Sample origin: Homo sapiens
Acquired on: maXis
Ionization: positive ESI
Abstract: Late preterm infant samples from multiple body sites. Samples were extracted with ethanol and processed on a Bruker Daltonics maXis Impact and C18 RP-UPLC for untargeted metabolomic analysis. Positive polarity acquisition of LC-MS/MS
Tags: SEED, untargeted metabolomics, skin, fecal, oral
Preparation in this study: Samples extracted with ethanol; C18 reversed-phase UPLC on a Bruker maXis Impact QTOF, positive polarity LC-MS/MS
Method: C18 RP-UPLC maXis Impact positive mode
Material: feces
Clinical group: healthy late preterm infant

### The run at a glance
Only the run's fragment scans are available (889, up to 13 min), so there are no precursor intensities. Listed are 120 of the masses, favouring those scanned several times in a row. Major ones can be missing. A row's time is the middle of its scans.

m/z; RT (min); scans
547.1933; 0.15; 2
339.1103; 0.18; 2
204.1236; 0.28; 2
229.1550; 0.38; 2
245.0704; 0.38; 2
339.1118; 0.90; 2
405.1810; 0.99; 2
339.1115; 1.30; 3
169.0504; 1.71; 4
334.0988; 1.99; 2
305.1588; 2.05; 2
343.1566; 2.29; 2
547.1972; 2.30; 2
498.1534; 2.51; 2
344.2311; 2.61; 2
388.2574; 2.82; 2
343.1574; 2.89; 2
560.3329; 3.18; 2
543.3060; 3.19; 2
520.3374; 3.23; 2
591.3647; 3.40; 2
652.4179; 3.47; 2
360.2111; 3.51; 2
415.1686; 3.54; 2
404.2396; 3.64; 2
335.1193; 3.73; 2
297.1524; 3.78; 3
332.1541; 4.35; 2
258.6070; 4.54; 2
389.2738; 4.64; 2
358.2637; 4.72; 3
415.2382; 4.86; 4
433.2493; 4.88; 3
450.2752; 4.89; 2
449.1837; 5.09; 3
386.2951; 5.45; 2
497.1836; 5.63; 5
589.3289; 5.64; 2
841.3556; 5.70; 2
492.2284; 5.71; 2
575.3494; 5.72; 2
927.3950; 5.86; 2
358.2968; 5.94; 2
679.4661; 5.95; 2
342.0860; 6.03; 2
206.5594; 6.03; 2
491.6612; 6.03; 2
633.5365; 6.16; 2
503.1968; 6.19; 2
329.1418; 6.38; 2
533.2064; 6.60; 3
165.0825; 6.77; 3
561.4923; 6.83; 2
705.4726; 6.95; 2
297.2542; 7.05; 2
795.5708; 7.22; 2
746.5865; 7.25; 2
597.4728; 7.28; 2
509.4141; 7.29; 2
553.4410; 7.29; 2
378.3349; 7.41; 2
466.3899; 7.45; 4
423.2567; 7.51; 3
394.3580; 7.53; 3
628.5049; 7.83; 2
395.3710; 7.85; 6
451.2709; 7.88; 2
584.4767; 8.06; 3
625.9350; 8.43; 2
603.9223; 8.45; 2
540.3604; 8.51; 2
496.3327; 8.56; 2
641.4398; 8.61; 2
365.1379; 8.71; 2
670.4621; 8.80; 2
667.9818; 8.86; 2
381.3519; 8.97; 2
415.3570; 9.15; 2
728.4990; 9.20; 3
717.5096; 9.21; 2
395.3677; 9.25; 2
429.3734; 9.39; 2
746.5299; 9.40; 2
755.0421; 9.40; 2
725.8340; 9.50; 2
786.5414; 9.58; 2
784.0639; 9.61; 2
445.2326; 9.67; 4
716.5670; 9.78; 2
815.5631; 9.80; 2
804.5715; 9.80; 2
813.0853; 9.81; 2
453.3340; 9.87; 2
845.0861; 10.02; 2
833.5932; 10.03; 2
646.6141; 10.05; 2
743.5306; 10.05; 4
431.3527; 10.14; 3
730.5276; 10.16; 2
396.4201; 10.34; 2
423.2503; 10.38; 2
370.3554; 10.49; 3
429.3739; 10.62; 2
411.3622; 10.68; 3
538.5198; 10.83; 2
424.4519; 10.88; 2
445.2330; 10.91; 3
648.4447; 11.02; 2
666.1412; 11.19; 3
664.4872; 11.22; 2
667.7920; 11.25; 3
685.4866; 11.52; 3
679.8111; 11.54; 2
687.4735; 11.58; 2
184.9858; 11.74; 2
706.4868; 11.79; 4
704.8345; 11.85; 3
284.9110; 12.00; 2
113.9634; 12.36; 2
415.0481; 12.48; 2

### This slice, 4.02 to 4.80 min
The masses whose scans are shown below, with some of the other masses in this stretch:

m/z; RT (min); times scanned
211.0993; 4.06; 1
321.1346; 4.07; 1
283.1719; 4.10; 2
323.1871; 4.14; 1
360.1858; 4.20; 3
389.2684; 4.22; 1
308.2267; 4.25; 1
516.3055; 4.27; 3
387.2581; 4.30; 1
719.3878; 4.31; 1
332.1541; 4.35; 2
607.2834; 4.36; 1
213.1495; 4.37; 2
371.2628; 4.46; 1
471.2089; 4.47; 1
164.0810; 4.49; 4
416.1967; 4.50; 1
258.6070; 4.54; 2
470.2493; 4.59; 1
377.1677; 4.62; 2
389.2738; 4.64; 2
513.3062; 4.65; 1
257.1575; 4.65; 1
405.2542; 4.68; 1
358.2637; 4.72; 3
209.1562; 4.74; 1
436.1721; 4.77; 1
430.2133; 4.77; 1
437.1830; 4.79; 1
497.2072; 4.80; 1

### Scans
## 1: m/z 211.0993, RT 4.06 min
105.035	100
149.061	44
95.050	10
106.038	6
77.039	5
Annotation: Ion formula probably C11H15O4+. A better scan would help confirm this. Estimated probability 0.72.
Ranked candidates for C11H14O4 [M+H]+:
- 2-(2-Hydroxyethoxy)ethyl benzoate, O=C(OCCOCCO)c1ccccc1, p=0.43
- something else, p=0.57
Peaks:
- 77.039: C6H5+
- 95.050: C6H7O+
- 105.035: C7H5O+
- 149.061: C9H9O2+

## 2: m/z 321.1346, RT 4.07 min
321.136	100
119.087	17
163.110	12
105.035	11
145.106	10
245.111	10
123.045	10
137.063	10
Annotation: C15H22NaO6+; most likely C15H22O6 as [M+Na]+. No structure assigned. A better scan would help confirm this. Estimated probability 0.83.
Ranked candidates for C15H22O6 [M+Na]+:
- 2-[2-[2-(2-hydroxyethoxy)ethoxy]ethoxy]ethyl benzoate, O=C(OCCOCCOCCOCCO)c1ccccc1, p=0.41
- something else, p=0.59
Peaks:
- 105.035: C7H5O+
- 119.087: C9H11+
- 123.045: C7H7O2+
- 321.136: C15H22NaO6+ precursor

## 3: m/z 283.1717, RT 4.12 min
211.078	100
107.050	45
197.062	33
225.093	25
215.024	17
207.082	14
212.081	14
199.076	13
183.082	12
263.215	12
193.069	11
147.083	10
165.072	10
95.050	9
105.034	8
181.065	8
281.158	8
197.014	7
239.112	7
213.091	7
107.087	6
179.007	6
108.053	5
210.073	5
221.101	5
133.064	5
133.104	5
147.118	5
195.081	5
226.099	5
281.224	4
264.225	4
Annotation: Ion formula probably C19H23O2+. Estimated probability 0.70.
Peaks:
- 95.050: C6H7O+
- 105.034: C7H5O+
- 107.050: C7H7O+
- 107.087: C8H11+
- 133.064: C9H9O+
- 147.118: C11H15+
- 165.072: C13H9+
- 181.065: C13H9O+
- 183.082: C13H11O+
- 195.081: C14H11O+
- 197.062: C13H9O2+
- 199.076: C13H11O2+
- 211.078: C14H11O2+
- 213.091: C14H13O2+
- 225.093: C15H13O2+

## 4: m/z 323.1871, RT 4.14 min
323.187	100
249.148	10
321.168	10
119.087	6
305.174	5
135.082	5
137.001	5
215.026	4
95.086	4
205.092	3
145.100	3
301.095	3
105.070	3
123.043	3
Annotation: C18H27O5+; most likely C18H26O5 as [M+H]+. No structure assigned. A better scan would help confirm this. Estimated probability 0.70.
Peaks:
- 95.086: C7H11+
- 105.070: C8H9+
- 119.087: C9H11+
- 123.043: C7H7O2+
- 135.082: C9H11O+
- 145.100: C11H13+
- 249.148: C15H21O3+
- 305.174: C18H25O4+
- 323.187: C18H27O5+ precursor

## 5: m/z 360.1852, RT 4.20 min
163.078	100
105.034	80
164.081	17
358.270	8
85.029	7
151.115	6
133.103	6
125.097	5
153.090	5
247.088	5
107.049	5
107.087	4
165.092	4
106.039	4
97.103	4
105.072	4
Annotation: Ion formula probably C20H26NO5+. A better scan would help confirm this. Estimated probability 0.78.
Peaks:
- 85.029: C4H5O2+
- 97.103: C7H13+
- 105.034: C7H5O+
- 105.072: C8H9+
- 107.049: C7H7O+
- 107.087: C8H11+
- 125.097: C8H13O+
- 133.103: C10H13+
- 153.090: C9H13O2+
- 163.078: C10H11O2+
- 165.092: C10H13O2+

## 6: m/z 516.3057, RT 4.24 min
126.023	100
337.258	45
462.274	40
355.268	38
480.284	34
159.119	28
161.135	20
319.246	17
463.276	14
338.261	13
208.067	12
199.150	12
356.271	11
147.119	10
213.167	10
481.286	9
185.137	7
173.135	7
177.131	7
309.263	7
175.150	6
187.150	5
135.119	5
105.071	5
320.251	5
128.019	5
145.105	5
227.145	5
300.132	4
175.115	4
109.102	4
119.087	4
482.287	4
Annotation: Likely taurohyocholic acid, CC(CCC(=O)NCCS(=O)(=O)O)C1CCC2C3C(O)C(O)C4CC(O)CCC4(C)C3CCC12C (C26H45NO7S, [M+H]+). Estimated probability 0.74. Class: Steroids and steroid derivatives.
Ranked candidates for C26H45NO7S [M+H]+:
- taurohyocholic acid, CC(CCC(=O)NCCS(=O)(=O)O)C1CCC2C3C(O)C(O)C4CC(O)CCC4(C)C3CCC12C, p=0.74
- something else, p=0.26
Peaks:
- 105.071: C8H9+
- 109.102: C8H13+
- 119.087: C9H11+
- 126.023: C2H8NO3S+
- 135.119: C10H15+
- 145.105: C8H17S+
- 173.135: C10H21S+
- 175.115: C9H19OS+
- 177.131: C9H21OS+
- 185.137: C11H21S+
- 187.150: C14H19+
- 208.067: C7H14NO4S+ (*C(C)CCC(=O)NCCS(=O)(=O)O)
- 462.274: C26H40NO4S+
- 480.284: C26H42NO5S+

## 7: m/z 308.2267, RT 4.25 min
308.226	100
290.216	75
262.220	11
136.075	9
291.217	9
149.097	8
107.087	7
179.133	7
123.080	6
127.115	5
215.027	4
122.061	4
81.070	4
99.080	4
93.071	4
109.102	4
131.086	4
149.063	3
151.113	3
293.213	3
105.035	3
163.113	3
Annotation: Candidate ion formulas, none certain: C15H34NO3S+ 0.10. Mass differences fit H2O to 290.216, CH2O2 to 262.220. Small ions: 107.087 C8H11+, 93.071 C7H9+.

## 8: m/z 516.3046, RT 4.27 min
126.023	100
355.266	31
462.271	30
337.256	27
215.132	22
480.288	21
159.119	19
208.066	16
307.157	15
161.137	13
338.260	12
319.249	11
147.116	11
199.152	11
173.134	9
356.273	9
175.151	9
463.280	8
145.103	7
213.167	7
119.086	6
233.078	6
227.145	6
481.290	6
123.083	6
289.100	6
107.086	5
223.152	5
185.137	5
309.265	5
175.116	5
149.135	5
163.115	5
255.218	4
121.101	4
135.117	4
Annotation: Likely taurohyocholic acid, CC(CCC(=O)NCCS(=O)(=O)O)C1CCC2C3C(O)C(O)C4CC(O)CCC4(C)C3CCC12C (C26H45NO7S, [M+H]+). Estimated probability 0.71. Class: Steroids and steroid derivatives.
Ranked candidates for C26H45NO7S [M+H]+:
- taurohyocholic acid, CC(CCC(=O)NCCS(=O)(=O)O)C1CCC2C3C(O)C(O)C4CC(O)CCC4(C)C3CCC12C, p=0.71
- something else, p=0.29
Peaks:
- 107.086: C8H11+
- 119.086: C9H11+
- 121.101: C9H13+
- 123.083: C8H11O+
- 126.023: C2H8NO3S+
- 135.117: C10H15+
- 145.103: C11H13+
- 147.116: C11H15+
- 149.135: C11H17+
- 161.137: C9H21S+
- 163.115: C8H19OS+
- 173.134: C13H17+
- 175.116: C9H19OS+
- 175.151: C10H23S+
- 185.137: C11H21S+
- 199.152: C12H23S+
- 208.066: C7H14NO4S+ (*C(C)CCC(=O)NCCS(=O)(=O)O)
- 255.218: C16H31S+
- 309.265: C20H37S+
- 462.271: C26H40NO4S+
- 463.280: C23H43O7S+

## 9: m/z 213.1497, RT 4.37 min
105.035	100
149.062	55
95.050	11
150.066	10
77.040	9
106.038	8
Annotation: Ion formula probably C12H21O3+. The call may need more than this one scan. Estimated probability 0.54.
Peaks:
- 77.040: C6H5+
- 95.050: C6H7O+
- 105.035: C7H5O+

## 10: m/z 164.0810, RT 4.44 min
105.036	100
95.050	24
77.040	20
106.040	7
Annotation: Ion formula probably C10H11O2+. What was isolated is the M+1 isotope of that ion.

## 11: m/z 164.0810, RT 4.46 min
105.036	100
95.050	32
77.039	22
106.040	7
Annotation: Ion formula probably C10H11O2+. What was isolated is the M+1 isotope of that ion.

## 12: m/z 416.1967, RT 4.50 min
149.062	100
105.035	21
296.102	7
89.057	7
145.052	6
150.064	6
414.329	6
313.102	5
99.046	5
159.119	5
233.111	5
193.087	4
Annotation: C19H30NO9+; most likely C19H26O9 as [M+NH4]+. No structure assigned. Estimated probability 0.92. Class: Benzene and substituted derivatives.
Ranked candidates for C19H26O9 [M+NH4]+:
- O=C(CCC(=O)OCCOCCOC(=O)c1ccccc1)OCCOCCO (in silico), p=0.21
- something else, p=0.79
Peaks:
- 99.046: C5H7O2+
- 105.035: C7H5O+
- 149.062: C9H9O2+
- 159.119: C12H15+
- 193.087: C11H13O3+
- 296.102: C10H18NO9+

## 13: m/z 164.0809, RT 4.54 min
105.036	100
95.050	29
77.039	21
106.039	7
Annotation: Composition C10H11O2+; not identified further. What was isolated is the M+1 isotope of that ion.

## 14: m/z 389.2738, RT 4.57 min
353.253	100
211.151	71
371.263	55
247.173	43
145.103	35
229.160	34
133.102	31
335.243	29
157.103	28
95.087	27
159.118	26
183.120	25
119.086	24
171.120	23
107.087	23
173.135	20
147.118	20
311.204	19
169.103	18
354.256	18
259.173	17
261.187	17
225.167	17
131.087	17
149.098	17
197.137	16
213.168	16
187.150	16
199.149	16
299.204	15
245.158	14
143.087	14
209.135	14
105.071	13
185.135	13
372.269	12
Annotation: Composition C24H37O4+; not identified further. Estimated probability 1.00. Class: Steroids and steroid derivatives.
Peaks:
- 95.087: C7H11+
- 105.071: C8H9+
- 107.087: C8H11+
- 119.086: C9H11+
- 131.087: C10H11+
- 133.102: C10H13+
- 143.087: C11H11+
- 145.103: C11H13+
- 147.118: C11H15+
- 149.098: C10H13O+
- 157.103: C12H13+
- 159.118: C12H15+
- 169.103: C13H13+
- 171.120: C13H15+
- 173.135: C13H17+
- 185.135: C14H17+
- 187.150: C14H19+
- 199.149: C15H19+
- 209.135: C16H17+
- 211.151: C16H19+
- 225.167: C17H21+
- 229.160: C16H21O+
- 259.173: C17H23O2+
- 261.187: C17H25O2+
- 299.204: C20H27O2+
- 311.204: C21H27O2+
- 371.263: C24H35O3+

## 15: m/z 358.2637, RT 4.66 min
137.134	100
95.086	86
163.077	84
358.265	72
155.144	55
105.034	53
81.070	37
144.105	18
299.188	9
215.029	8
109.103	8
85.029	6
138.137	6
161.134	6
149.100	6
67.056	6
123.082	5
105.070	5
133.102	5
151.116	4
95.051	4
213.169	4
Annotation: Ion formula probably C19H36NO5+. A better scan would help confirm this. Estimated probability 0.72.
Peaks:
- 67.056: C5H7+
- 81.070: C6H9+
- 85.029: C4H5O2+
- 95.051: C6H7O+
- 95.086: C7H11+
- 105.034: C7H5O+
- 105.070: C8H9+
- 109.103: C8H13+
- 123.082: C8H11O+
- 133.102: C10H13+
- 137.134: C10H17+
- 155.144: C10H19O+
- 161.134: C12H17+
- 163.077: C10H11O2+
- 299.188: C16H27O5+
- 358.265: C19H36NO5+ precursor

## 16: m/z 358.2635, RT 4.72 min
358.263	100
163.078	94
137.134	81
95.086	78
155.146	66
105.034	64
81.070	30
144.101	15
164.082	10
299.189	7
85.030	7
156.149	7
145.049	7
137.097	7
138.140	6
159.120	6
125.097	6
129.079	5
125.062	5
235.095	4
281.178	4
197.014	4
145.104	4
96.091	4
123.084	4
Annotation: C19H36NO5+; most likely C19H35NO5 as [M+H]+. No structure assigned. Estimated probability 0.76.
Peaks:
- 81.070: C6H9+
- 85.030: C4H5O2+
- 95.086: C7H11+
- 105.034: C7H5O+
- 125.062: C7H9O2+
- 125.097: C8H13O+
- 137.097: C9H13O+
- 137.134: C10H17+
- 144.101: C7H14NO2+
- 145.049: C6H9O4+
- 155.146: C10H19O+
- 163.078: C10H11O2+
- 281.178: C16H25O4+
- 299.189: C16H27O5+
- 358.263: C19H36NO5+ precursor

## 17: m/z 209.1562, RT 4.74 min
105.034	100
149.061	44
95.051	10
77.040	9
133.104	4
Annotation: Composition C13H21O2+; not identified further. Estimated probability 0.99.
Peaks:
- 77.040: C6H5+
- 95.051: C6H7O+
- 105.034: C7H5O+

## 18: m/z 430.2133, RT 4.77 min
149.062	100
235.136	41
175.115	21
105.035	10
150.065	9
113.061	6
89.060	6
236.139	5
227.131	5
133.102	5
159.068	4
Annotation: Composition C20H32NO9+; not identified further. Estimated probability 0.92. Class: Benzene and substituted derivatives.
Peaks:
- 89.060: C4H9O2+
- 105.035: C7H5O+
- 113.061: C6H9O2+
- 133.102: C10H13+
- 149.062: C9H9O2+
- 159.068: C7H11O4+

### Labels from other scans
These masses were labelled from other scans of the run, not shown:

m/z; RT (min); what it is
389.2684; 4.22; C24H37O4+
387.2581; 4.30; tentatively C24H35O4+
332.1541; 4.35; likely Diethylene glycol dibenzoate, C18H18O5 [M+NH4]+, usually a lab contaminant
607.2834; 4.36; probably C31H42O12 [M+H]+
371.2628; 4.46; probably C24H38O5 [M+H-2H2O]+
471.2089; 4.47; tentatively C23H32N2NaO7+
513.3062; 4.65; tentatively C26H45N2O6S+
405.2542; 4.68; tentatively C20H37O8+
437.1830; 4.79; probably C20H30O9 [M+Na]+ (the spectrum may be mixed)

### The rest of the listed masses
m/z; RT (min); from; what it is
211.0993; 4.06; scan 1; tentatively C11H15O4+
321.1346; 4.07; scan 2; probably C15H22O6 [M+Na]+
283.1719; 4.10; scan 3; tentatively C19H23O2+
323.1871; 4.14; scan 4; probably C18H26O5 [M+H]+
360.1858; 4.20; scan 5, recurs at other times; tentatively C20H26NO5+ (perhaps background, or a peak's tail)
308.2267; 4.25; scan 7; no label
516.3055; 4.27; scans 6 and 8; likely taurohyocholic acid, C26H45NO7S [M+H]+
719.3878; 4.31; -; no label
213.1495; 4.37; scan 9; tentatively C12H21O3+
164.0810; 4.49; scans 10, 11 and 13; perhaps an isotope peak of C10H11O2+
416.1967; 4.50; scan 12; probably C19H26O9 [M+NH4]+
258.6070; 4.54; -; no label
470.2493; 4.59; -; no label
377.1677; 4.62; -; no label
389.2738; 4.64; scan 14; C24H37O4+
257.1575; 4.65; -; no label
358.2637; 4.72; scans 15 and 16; probably C19H35NO5 [M+H]+
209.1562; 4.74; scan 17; C13H21O2+
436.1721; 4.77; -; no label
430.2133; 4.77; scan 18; C20H32NO9+
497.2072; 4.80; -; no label